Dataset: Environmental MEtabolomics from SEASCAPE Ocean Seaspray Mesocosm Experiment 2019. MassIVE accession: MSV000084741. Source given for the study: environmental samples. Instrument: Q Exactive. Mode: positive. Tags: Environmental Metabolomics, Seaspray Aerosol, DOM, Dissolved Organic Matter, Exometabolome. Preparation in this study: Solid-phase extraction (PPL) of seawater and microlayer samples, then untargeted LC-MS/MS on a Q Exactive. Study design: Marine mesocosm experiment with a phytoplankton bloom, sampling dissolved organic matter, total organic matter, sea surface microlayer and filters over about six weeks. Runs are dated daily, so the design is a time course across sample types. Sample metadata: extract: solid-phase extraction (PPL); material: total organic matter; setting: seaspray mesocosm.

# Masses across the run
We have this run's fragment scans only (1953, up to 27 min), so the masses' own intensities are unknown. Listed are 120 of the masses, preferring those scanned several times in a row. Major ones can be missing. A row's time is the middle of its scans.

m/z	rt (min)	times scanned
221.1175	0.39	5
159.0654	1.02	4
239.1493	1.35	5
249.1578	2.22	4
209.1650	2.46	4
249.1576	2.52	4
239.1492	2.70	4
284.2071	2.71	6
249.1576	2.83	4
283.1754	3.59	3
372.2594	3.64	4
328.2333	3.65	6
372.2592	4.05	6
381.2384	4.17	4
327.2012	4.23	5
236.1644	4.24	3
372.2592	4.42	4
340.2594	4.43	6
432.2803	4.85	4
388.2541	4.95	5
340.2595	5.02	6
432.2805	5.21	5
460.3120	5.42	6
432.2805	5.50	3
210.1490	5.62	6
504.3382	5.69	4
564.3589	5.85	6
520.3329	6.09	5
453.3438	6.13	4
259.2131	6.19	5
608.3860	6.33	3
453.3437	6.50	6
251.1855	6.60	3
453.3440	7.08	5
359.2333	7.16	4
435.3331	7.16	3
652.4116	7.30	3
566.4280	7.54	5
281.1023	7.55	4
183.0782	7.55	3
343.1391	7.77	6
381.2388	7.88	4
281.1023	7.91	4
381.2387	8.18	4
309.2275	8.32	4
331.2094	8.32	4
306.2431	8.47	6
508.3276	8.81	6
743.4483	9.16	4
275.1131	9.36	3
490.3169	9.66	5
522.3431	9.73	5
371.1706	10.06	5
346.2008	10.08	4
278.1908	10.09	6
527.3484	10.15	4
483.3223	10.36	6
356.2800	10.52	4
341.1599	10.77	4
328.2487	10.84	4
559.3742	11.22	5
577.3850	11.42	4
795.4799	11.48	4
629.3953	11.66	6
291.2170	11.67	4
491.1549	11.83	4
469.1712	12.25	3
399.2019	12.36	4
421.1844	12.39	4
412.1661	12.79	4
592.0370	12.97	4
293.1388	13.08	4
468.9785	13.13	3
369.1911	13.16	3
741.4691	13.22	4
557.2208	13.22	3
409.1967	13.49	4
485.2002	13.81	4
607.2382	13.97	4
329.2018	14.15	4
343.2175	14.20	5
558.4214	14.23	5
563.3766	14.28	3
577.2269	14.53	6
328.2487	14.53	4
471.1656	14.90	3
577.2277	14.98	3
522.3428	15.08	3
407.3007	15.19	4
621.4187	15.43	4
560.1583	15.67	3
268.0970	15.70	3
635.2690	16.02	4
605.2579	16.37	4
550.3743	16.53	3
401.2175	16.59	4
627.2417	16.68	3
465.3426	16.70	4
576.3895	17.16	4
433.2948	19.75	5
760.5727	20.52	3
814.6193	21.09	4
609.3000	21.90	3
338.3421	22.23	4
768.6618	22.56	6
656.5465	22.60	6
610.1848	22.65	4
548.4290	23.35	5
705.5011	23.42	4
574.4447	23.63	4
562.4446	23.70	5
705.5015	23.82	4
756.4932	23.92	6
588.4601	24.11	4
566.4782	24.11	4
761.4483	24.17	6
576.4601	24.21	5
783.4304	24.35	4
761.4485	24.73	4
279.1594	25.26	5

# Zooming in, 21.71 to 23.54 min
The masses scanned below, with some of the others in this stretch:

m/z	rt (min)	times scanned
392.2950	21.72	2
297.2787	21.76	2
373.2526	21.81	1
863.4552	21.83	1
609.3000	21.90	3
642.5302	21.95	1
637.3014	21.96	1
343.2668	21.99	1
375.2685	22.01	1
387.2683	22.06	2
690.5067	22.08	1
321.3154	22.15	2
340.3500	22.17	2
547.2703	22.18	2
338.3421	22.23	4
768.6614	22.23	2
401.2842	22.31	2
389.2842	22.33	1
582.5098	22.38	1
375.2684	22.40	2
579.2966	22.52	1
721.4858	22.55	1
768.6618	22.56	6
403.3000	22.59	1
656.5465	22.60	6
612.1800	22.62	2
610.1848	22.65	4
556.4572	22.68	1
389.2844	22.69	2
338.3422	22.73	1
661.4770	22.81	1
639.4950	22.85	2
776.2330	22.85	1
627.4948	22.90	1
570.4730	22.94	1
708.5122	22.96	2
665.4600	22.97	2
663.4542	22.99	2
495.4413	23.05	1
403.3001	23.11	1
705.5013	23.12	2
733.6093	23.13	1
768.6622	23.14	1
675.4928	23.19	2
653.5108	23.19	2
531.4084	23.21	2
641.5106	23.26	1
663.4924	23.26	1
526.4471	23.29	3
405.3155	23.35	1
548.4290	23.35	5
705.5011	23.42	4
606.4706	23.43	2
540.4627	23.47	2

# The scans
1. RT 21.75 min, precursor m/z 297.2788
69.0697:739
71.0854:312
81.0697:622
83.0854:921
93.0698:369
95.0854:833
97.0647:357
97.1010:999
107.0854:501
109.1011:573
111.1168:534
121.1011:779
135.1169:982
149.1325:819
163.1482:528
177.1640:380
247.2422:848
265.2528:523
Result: A weak lead: FA 18:1 methyl ester, C19H36O2, [M+H]+. Estimated probability 0.64.
Assigned peaks: 265.2528 C18H33O+ (CH4O lost); 247.2422 C18H31+; 163.1482 C12H19+; 149.1325 C11H17+; 135.1169 C10H15+; 121.1011 C9H13+; 111.1168 C8H15+ (C11H22O2 lost); 109.1011 C8H13+ (C11H24O2 lost); 107.0854 C8H11+; 97.1010 C7H13+; 97.0647 C6H9O+; 95.0854 C7H11+; 93.0698 C7H9+; 83.0854 C6H11+; 81.0697 C6H9+; 71.0854 C5H11+; 69.0697 C5H9+

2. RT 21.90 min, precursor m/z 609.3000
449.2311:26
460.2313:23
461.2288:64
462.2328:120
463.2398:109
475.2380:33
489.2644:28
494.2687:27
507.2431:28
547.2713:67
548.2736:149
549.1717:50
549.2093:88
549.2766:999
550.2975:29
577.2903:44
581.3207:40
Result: Ion formula probably C36H39N4O5+. What was isolated is the M+2 isotope of that ion. Estimated probability 0.62.

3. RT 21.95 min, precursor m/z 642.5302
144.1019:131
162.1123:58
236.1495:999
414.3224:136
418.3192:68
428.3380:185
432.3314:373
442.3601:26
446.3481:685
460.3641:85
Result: Lipid: DGTS 27:0 (C37H71NO7, [M+H]+).
Assigned peaks: 460.3641 C25H50NO6+ (C12H22O lost); 446.3481 C24H48NO6+ (C13H24O lost); 432.3314 C23H46NO6+; 428.3380 C24H46NO5+; 414.3224 C23H44NO5+; 236.1495 C10H22NO5+; 162.1123 C7H16NO3+; 144.1019 C7H14NO2+

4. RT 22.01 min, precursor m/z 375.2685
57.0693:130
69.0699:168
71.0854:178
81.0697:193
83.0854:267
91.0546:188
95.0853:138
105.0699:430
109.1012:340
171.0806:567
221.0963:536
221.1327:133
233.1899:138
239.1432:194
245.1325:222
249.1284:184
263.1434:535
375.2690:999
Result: Ion formula probably C27H35O+. Estimated probability 0.76.
Assigned peaks: 375.2690 C27H35O+ precursor; 263.1434 C19H19O+ (C8H16 lost); 249.1284 C18H17O+ (C9H18 lost); 245.1325 C19H17+ (C8H18O lost); 239.1432 C17H19O+ (C10H16 lost); 233.1899 C16H25O+ (C11H10 lost); 221.1327 C17H17+ (C10H18O lost); 221.0963 C16H13O+ (C11H22 lost); 171.0806 C12H11O+; 109.1012 C8H13+; 105.0699 C8H9+; 95.0853 C7H11+; 91.0546 C7H7+; 83.0854 C6H11+; 81.0697 C6H9+; 71.0854 C5H11+; 69.0699 C5H9+; 57.0693 C4H9+

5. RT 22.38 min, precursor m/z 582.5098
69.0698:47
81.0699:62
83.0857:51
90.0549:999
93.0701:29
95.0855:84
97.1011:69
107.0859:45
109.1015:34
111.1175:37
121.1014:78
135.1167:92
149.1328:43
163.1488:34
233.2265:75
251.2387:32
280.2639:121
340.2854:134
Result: Composition C35H68NO5+; not identified further. Estimated probability 1.00.
Assigned peaks: 340.2854 C20H38NO3+; 280.2639 C18H34NO+; 233.2265 C17H29+; 149.1328 C11H17+; 135.1167 C10H15+; 121.1014 C9H13+; 107.0859 C8H11+; 97.1011 C7H13+; 95.0855 C7H11+; 90.0549 C3H8NO2+; 83.0857 C6H11+; 81.0699 C6H9+; 69.0698 C5H9+

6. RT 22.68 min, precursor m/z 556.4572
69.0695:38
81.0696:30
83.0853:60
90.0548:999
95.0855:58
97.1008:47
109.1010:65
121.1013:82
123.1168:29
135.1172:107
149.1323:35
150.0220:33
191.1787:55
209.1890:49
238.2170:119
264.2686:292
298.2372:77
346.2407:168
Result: Composition C32H62NO6+; not identified further. Estimated probability 0.97.
Assigned peaks: 298.2372 C17H32NO3+; 264.2686 C18H34N+; 238.2170 C15H28NO+; 191.1787 C14H23+; 135.1172 C10H15+; 121.1013 C9H13+; 109.1010 C8H13+; 97.1008 C7H13+; 95.0855 C7H11+; 90.0548 C3H8NO2+; 83.0853 C6H11+

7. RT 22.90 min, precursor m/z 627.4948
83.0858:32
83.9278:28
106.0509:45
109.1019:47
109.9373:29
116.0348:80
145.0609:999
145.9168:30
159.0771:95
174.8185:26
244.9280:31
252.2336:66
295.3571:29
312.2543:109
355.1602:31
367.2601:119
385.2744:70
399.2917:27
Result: C35H67N2O7+; most likely C35H66N2O7 as [M+H]+. No structure assigned. Estimated probability 0.89.
Assigned peaks: 367.2601 C20H35N2O4+; 312.2543 C18H34NO3+; 159.0771 C6H11N2O3+; 145.0609 C5H9N2O3+; 116.0348 C4H6NO3+; 109.1019 C8H13+
Chance of each structure for C35H66N2O7 [M+H]+: CC(C)CCCCCCCCCCCC(=O)OC(CCCCCCCCCC(C)C)CC(=O)NCC(=O)NC(CO)C(=O)O (in silico) (7%); NAGlySer 14:0/16:0, CCCCCCCCCCCCCC(=O)OC(CCCCCCCC)CCCCCCC(=O)NCC(=O)NC(CO)C(=O)O (6%); CCCCCCCCCCCCCCC(=O)OC(CCCCCCC)CCCCCCC(=O)NCC(=O)NC(CO)C(=O)O (6%); not listed (81%)

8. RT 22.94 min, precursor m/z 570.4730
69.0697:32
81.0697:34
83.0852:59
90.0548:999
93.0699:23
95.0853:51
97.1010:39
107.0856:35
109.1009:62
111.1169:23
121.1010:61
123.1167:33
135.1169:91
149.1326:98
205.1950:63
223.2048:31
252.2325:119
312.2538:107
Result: Composition C33H64NO6+; not identified further. Estimated probability 0.96.
Assigned peaks: 312.2538 C18H34NO3+; 252.2325 C16H30NO+; 205.1950 C15H25+; 149.1326 C11H17+; 135.1169 C10H15+; 121.1010 C9H13+; 109.1009 C8H13+; 95.0853 C7H11+; 90.0548 C3H8NO2+; 83.0852 C6H11+

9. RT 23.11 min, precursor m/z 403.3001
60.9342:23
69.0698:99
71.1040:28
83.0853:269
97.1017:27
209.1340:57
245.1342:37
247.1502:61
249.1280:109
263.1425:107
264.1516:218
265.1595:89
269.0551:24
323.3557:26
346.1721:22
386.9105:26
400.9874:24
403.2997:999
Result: Formula candidates: C29H39O+ 0.86. Under C29H39O+: assigned ions: 265.1595 C19H21O+, 263.1425 C19H19O+, 249.1280 C18H17O+, 97.1017 C7H13+, 83.0853 C6H11+, 69.0698 C5H9+.

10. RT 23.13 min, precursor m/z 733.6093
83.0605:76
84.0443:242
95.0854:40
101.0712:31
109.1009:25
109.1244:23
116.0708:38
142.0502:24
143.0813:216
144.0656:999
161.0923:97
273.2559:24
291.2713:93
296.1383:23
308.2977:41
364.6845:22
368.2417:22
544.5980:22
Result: Fragments with one fitting formula: 161.0923 C6H13N2O3+, 144.0656 C6H10NO3+, 143.0813 C6H11N2O2+, 84.0443 C4H6NO+, 83.0605 C4H7N2+. Commonly read as 84.0443 (glutamate or glutamine fragment), though other structures fit. Formula candidates: C44H81N2O6+ 0.33.

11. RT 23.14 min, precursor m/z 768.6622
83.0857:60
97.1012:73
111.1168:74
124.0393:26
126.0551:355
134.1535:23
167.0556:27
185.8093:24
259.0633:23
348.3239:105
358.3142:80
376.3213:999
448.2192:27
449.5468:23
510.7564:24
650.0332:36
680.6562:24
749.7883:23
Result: Fragments with one fitting formula: 126.0551 C6H8NO2+, 111.1168 C8H15+, 97.1012 C7H13+, 83.0857 C6H11+.

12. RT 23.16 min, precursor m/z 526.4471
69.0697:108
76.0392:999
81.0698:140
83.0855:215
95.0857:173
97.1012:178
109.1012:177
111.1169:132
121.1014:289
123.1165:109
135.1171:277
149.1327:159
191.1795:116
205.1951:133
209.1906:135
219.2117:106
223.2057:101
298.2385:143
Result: Composition C31H60NO5+; not identified further. Estimated probability 1.00.
Assigned peaks: 298.2385 C17H32NO3+; 223.2057 C15H27O+; 219.2117 C16H27+; 209.1906 C14H25O+; 205.1951 C15H25+; 191.1795 C14H23+; 149.1327 C11H17+; 135.1171 C10H15+; 123.1165 C9H15+; 121.1014 C9H13+; 111.1169 C8H15+; 109.1012 C8H13+; 97.1012 C7H13+; 95.0857 C7H11+; 83.0855 C6H11+; 81.0698 C6H9+; 76.0392 C2H6NO2+; 69.0697 C5H9+

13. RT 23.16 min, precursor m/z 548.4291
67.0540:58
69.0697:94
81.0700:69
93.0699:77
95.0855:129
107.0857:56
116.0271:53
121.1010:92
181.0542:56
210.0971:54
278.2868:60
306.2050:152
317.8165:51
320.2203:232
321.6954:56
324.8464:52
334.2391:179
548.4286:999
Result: C31H59NNaO5+; most likely C31H59NO5 as [M+Na]+. No structure assigned. Another ion of the same compound would help confirm this. Estimated probability 0.93.
Assigned peaks: 548.4286 C31H59NNaO5+ precursor; 320.2203 C17H31NNaO3+; 306.2050 C16H29NNaO3+; 121.1010 C9H13+; 107.0857 C8H11+; 95.0855 C7H11+; 93.0699 C7H9+; 81.0700 C6H9+; 69.0697 C5H9+; 67.0540 C5H7+

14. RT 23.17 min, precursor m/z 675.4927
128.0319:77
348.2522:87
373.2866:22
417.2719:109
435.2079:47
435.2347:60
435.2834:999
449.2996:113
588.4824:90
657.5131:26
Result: C37H68N2NaO7+; most likely C37H68N2O7 as [M+Na]+. No structure assigned. Estimated probability 0.93.
Assigned peaks: 588.4824 C33H66NO7+ (C4H2NNa lost); 435.2834 C22H40N2NaO5+; 435.2347 C22H36NaO7+; 417.2719 C22H38N2NaO4+; 128.0319 C3H7NNaO3+
Chance of each structure for C37H68N2O7 [M+Na]+: CC(C)CCCCCCCC=CCCC(=O)OC(CCCCCCCCCCCC(C)C)CC(=O)NCC(=O)NC(CO)C(=O)O (48%); CCCCCC=CCCCCCCCC(=O)OC(CCCCCCCC)CCCCCCCC(=O)NCC(=O)NC(CO)C(=O)O (14%); CCCCCC=CCCCCCCCC(=O)OC(CCCCCCC)CCCCCCCCC(=O)NCC(=O)NC(CO)C(=O)O (in silico) (4%); not listed (34%)

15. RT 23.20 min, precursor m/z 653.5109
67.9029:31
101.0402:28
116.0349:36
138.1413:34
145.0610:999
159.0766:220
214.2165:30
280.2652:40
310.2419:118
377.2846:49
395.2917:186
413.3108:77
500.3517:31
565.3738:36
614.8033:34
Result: Comes out with scan 14, and together they fit one molecule, C37H68N2O7, as [M+Na]+ there and [M+H]+ here. That would make the ion C37H69N2O7+.
Assigned peaks: 395.2917 C22H39N2O4+; 159.0766 C6H11N2O3+; 145.0610 C5H9N2O3+
Chance of each structure for C37H68N2O7 [M+H]+: CC(C)CCCCCCCC=CCCC(=O)OC(CCCCCCCCCCCC(C)C)CC(=O)NCC(=O)NC(CO)C(=O)O (46%); CCCCCC=CCCCCCCCC(=O)OC(CCCCCCCC)CCCCCCCC(=O)NCC(=O)NC(CO)C(=O)O (9%); not listed (45%)

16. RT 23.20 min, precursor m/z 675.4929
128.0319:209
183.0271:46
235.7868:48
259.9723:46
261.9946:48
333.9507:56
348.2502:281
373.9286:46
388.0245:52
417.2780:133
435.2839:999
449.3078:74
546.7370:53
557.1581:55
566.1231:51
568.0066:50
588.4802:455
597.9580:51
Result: C37H68N2NaO7+; most likely C37H68N2O7 as [M+Na]+. No structure assigned. A better scan would help confirm this. Estimated probability 0.84.
Assigned peaks: 348.2502 C19H35NNaO3+; 183.0271 C6H8NaO5+; 128.0319 C3H7NNaO3+
Chance of each structure for C37H68N2O7 [M+Na]+: CC(C)CCCCCCCC=CCCC(=O)OC(CCCCCCCCCCCC(C)C)CC(=O)NCC(=O)NC(CO)C(=O)O (36%); CCCCCC=CCCCCCCCC(=O)OC(CCCCCCCC)CCCCCCCC(=O)NCC(=O)NC(CO)C(=O)O (8%); CCCCCC=CCCCCCCCC(=O)OC(CCCCCCC)CCCCCCCCC(=O)NCC(=O)NC(CO)C(=O)O (in silico) (3%); not listed (53%)

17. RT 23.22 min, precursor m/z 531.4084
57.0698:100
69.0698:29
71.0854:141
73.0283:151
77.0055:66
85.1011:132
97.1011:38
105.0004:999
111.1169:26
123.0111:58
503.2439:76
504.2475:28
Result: [M+H]+ of C30H58O5S; probably CCCCCCCCCCCCOC(=O)CCSCCC(=O)OCCCCCCC(O)CCCCC or a near isomer. Estimated probability 0.86.
Assigned peaks: 123.0111 C3H7O3S+; 105.0004 C3H5O2S+; 85.1011 C6H13+; 77.0055 C2H5OS+; 73.0283 C3H5O2+; 71.0854 C5H11+; 57.0698 C4H9+

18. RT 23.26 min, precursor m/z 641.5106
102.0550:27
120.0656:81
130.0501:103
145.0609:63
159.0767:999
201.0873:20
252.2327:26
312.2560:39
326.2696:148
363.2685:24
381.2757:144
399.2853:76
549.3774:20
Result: C36H69N2O7+; most likely C36H68N2O7 as [M+H]+. No structure assigned. Estimated probability 0.92.
Assigned peaks: 399.2853 C21H39N2O5+; 381.2757 C21H37N2O4+; 326.2696 C19H36NO3+; 159.0767 C6H11N2O3+; 145.0609 C5H9N2O3+; 130.0501 C5H8NO3+; 120.0656 C4H10NO3+
Chance of each structure for C36H68N2O7 [M+H]+: CC(C)CCCCCCCCCCCC(=O)OC(CCCCCCCCCCC(C)C)CC(=O)NCC(=O)NC(CO)C(=O)O (12%); Topostin D (D640), CCCCCCCCCCCCCC(CC(=O)NCC(=O)NC(CO)C(=O)O)OC(=O)CCCCCCCCCCCC(C)C (5%); not listed (83%)

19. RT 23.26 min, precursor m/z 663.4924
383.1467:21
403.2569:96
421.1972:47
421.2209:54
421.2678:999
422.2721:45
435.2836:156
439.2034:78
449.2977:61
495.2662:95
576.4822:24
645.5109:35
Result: Appears at about the same time as scan 18, and the two masses fit one molecule, C36H68N2O7, as [M+H]+ there and [M+Na]+ here. Tentatively Topostin D (D640), CCCCCCCCCCCCCC(CC(=O)NCC(=O)NC(CO)C(=O)O)OC(=O)CCCCCCCCCCCC(C)C or a related isomer (C36H68N2O7, [M+Na]+). Estimated probability 0.52. Class: Carboxylic acids and derivatives.
Assigned peaks: 449.2977 C23H42N2NaO5+; 435.2836 C22H40N2NaO5+; 421.2678 C21H38N2NaO5+; 421.2209 C21H34NaO7+; 403.2569 C21H36N2NaO4+

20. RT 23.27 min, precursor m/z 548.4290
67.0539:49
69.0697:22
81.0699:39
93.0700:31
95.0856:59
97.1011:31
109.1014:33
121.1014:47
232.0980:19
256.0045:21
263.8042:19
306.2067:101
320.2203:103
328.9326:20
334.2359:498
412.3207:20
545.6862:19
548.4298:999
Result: C31H59NNaO5+; most likely C31H59NO5 as [M+Na]+. No structure assigned. Another ion of the same compound would help confirm this. Estimated probability 0.91.
Assigned peaks: 548.4298 C31H59NNaO5+ precursor; 334.2359 C18H33NNaO3+; 320.2203 C17H31NNaO3+; 121.1014 C9H13+; 109.1014 C8H13+; 97.1011 C7H13+; 95.0856 C7H11+; 93.0700 C7H9+; 81.0699 C6H9+; 69.0697 C5H9+; 67.0539 C5H7+

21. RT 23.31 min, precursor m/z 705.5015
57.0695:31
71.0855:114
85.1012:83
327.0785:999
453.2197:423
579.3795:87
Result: Ion formula probably C45H70O4P+. Estimated probability 0.67.
Assigned peaks: 453.2197 C27H34O4P+; 327.0785 C18H16O4P+; 85.1012 C6H13+; 71.0855 C5H11+
Chance of each structure for C45H69O4P [M+H]+: tris(2-nonylphenyl) phosphate, CCCCCCCCCc1ccccc1OP(=O)(Oc1ccccc1CCCCCCCCC)Oc1ccccc1CCCCCCCCC (9%); tris[2-(7-methyloctyl)phenyl] phosphate, CC(C)CCCCCCc1ccccc1OP(=O)(Oc1ccccc1CCCCCCC(C)C)Oc1ccccc1CCCCCCC(C)C (7%); tris(4-nonylphenyl) phosphate, CCCCCCCCCc1ccc(OP(=O)(Oc2ccc(CCCCCCCCC)cc2)Oc2ccc(CCCCCCCCC)cc2)cc1 (7%); CCCCCCC(C)(C)c1ccc(OP(=O)(Oc2ccc(C(C)(C)CCCCCC)cc2)Oc2ccc(C(C)(C)CCCCCC)cc2)cc1 (in silico) (4%); not listed (73%)

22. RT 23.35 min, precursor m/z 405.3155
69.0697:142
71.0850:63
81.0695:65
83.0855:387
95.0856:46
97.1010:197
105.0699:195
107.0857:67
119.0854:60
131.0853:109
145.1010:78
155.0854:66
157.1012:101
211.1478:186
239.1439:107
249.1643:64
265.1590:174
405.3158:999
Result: Ion formula probably C29H41O+. Estimated probability 0.76.
Assigned peaks: 405.3158 C29H41O+ precursor; 265.1590 C19H21O+ (C10H20 lost); 249.1643 C19H21+ (C10H20O lost); 239.1439 C17H19O+ (C12H22 lost); 211.1478 C16H19+ (C13H22O lost); 157.1012 C12H13+; 155.0854 C12H11+; 145.1010 C11H13+; 131.0853 C10H11+; 119.0854 C9H11+; 107.0857 C8H11+; 105.0699 C8H9+; 97.1010 C7H13+; 95.0856 C7H11+; 83.0855 C6H11+; 81.0695 C6H9+; 71.0850 C5H11+; 69.0697 C5H9+

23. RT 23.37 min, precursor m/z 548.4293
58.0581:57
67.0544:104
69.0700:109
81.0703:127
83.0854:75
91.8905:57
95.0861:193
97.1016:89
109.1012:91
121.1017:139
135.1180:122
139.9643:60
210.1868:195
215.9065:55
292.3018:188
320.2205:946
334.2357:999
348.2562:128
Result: Ion formula probably C31H59NNaO5+. Estimated probability 0.59.
Assigned peaks: 334.2357 C18H33NNaO3+; 320.2205 C17H31NNaO3+; 121.1017 C9H13+; 109.1012 C8H13+; 97.1016 C7H13+; 95.0861 C7H11+; 83.0854 C6H11+; 81.0703 C6H9+; 69.0700 C5H9+; 67.0544 C5H7+

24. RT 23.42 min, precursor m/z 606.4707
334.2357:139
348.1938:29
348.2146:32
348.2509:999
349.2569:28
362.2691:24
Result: Ion formula probably C34H65NNaO6+. Estimated probability 0.66.
Assigned peaks: 348.2509 C19H35NNaO3+; 334.2357 C18H33NNaO3+

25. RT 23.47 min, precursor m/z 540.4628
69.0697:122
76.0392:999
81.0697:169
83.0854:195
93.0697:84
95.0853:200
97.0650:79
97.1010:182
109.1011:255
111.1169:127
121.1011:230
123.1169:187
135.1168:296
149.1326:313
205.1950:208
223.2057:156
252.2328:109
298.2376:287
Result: Composition C32H62NO5+; not identified further. Estimated probability 1.00.
Assigned peaks: 298.2376 C17H32NO3+; 252.2328 C16H30NO+; 223.2057 C15H27O+; 205.1950 C15H25+; 149.1326 C11H17+; 135.1168 C10H15+; 123.1169 C9H15+; 121.1011 C9H13+; 111.1169 C8H15+; 109.1011 C8H13+; 97.1010 C7H13+; 97.0650 C6H9O+; 95.0853 C7H11+; 93.0697 C7H9+; 83.0854 C6H11+; 81.0697 C6H9+; 76.0392 C2H6NO2+; 69.0697 C5H9+

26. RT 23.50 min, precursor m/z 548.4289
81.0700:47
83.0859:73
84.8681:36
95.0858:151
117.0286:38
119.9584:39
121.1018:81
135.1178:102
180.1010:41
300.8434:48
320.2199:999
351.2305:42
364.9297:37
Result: C31H59NNaO5+; most likely C31H59NO5 as [M+Na]+. No structure assigned. Estimated probability 0.98. Class: Carboxylic acids and derivatives.
Assigned peaks: 320.2199 C17H31NNaO3+; 180.1010 C10H14NO2+; 135.1178 C10H15+; 121.1018 C9H13+; 95.0858 C7H11+; 83.0859 C6H11+; 81.0700 C6H9+
Chance of each structure for C31H59NO5 [M+Na]+: 2-(8-tetradecanoyloxypentadecanoylamino)acetic acid, CCCCCCCCCCCCCC(=O)OC(CCCCCCC)CCCCCCC(=O)NCC(=O)O (17%); CC(C)CCCCCCCCCCC(=O)OC(CCCCCCCCCC(C)C)CC(=O)NCC(=O)O (in silico) (4%); CCCCCCCCCCCCCC(=O)OC(CCCCCCCCCCCC)CC(=O)NCC(=O)O (in silico) (3%); not listed (76%)

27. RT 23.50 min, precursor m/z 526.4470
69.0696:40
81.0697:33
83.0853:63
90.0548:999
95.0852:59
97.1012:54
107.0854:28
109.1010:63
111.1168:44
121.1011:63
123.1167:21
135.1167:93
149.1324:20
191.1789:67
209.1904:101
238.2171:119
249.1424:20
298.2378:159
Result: This mass peaks at the same time as that of scan 13, and the two masses fit one molecule, C31H59NO5, as [M+Na]+ there and [M+H]+ here. So this ion is probably C31H60NO5+.
Assigned peaks: 298.2378 C17H32NO3+; 238.2171 C15H28NO+; 209.1904 C14H25O+; 191.1789 C14H23+; 135.1167 C10H15+; 121.1011 C9H13+; 111.1168 C8H15+; 109.1010 C8H13+; 97.1012 C7H13+; 95.0852 C7H11+; 90.0548 C3H8NO2+; 83.0853 C6H11+; 69.0696 C5H9+

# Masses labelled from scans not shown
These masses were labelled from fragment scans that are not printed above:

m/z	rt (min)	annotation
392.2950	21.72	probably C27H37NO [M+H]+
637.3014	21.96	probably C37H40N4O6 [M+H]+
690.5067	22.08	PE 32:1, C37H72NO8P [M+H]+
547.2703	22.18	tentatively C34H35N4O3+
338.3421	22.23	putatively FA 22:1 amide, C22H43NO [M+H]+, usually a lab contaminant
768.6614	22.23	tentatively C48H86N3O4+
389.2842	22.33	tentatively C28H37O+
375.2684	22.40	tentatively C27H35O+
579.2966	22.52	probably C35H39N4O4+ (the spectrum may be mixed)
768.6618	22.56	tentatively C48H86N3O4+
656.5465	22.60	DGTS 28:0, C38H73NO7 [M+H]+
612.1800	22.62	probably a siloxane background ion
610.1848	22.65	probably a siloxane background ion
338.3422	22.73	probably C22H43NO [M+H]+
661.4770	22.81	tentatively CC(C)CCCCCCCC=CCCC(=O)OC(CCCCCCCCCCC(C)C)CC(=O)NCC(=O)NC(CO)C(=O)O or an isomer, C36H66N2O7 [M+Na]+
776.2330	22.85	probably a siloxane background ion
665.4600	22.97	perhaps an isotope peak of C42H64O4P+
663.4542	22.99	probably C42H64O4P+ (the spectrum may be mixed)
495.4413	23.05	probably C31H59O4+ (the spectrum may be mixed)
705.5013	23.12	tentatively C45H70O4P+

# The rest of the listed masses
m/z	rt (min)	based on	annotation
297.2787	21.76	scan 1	tentatively FA 18:1 methyl ester, C19H36O2 [M+H]+
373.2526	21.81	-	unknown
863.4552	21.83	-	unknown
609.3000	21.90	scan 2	perhaps an isotope peak of C36H39N4O5+
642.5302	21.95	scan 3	DGTS 27:0, C37H71NO7 [M+H]+
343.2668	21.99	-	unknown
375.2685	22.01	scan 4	tentatively C27H35O+
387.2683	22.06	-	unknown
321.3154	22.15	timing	probably [M+H-NH3]+ of the molecule that gives 338.3421 (putatively FA 22:1 amide), usually a lab contaminant
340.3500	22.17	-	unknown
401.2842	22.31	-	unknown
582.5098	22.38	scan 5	C35H68NO5+
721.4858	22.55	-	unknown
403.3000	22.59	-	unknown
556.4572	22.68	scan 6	C32H62NO6+
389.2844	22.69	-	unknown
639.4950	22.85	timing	probably [M+H]+ of the molecule that gives 661.4770 (C36H66N2O7)
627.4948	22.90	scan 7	probably C35H66N2O7 [M+H]+
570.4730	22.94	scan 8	C33H64NO6+
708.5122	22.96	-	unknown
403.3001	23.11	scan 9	unknown
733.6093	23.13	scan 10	unknown
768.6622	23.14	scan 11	unknown
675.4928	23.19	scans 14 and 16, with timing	probably [M+Na]+ of the molecule that gives 653.5108 (C37H68N2O7)
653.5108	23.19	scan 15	probably C37H68N2O7 [M+H]+
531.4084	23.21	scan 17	likely CCCCCCCCCCCCOC(=O)CCSCCC(=O)OCCCCCCC(O)CCCCC or an isomer, C30H58O5S [M+H]+, usually a lab contaminant
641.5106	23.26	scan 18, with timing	probably [M+H]+ of the molecule that gives 663.4924 (tentatively Topostin D (D640) or an isomer)
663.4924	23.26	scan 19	tentatively Topostin D (D640) or an isomer, C36H68N2O7 [M+Na]+
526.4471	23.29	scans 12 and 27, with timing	probably [M+H]+ of the molecule that gives 548.4290 (C31H59NO5)
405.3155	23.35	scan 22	tentatively C29H41O+
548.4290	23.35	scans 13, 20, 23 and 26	probably C31H59NO5 [M+Na]+
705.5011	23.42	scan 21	tentatively C45H70O4P+
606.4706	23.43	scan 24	tentatively C34H65NNaO6+
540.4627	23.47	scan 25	C32H62NO5+

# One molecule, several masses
- At 22.23 min, 2 masses probably come from one molecule, putatively FA 22:1 amide (C22H43NO), usually a lab contaminant: 338.3421 [M+H]+ and 321.3154 [M+H-NH3]+.
- At 22.81 min, 2 masses probably come from one molecule, tentatively CC(C)CCCCCCCC=CCCC(=O)OC(CCCCCCCCCCC(C)C)CC(=O)NCC(=O)NC(CO)C(=O)O or an isomer (C36H66N2O7): 661.4770 [M+Na]+ and 639.4950 [M+H]+.
- At 23.19 min, 2 masses probably come from one molecule, C37H68N2O7: 653.5108 [M+H]+ and 675.4928 [M+Na]+.
- At 23.26 min, 2 masses probably come from one molecule, tentatively Topostin D (D640) or an isomer (C36H68N2O7): 663.4924 [M+Na]+ and 641.5106 [M+H]+.
- At 23.35 min, 2 masses probably come from one molecule, C31H59NO5: 548.4290 [M+Na]+ and 526.4471 [M+H]+.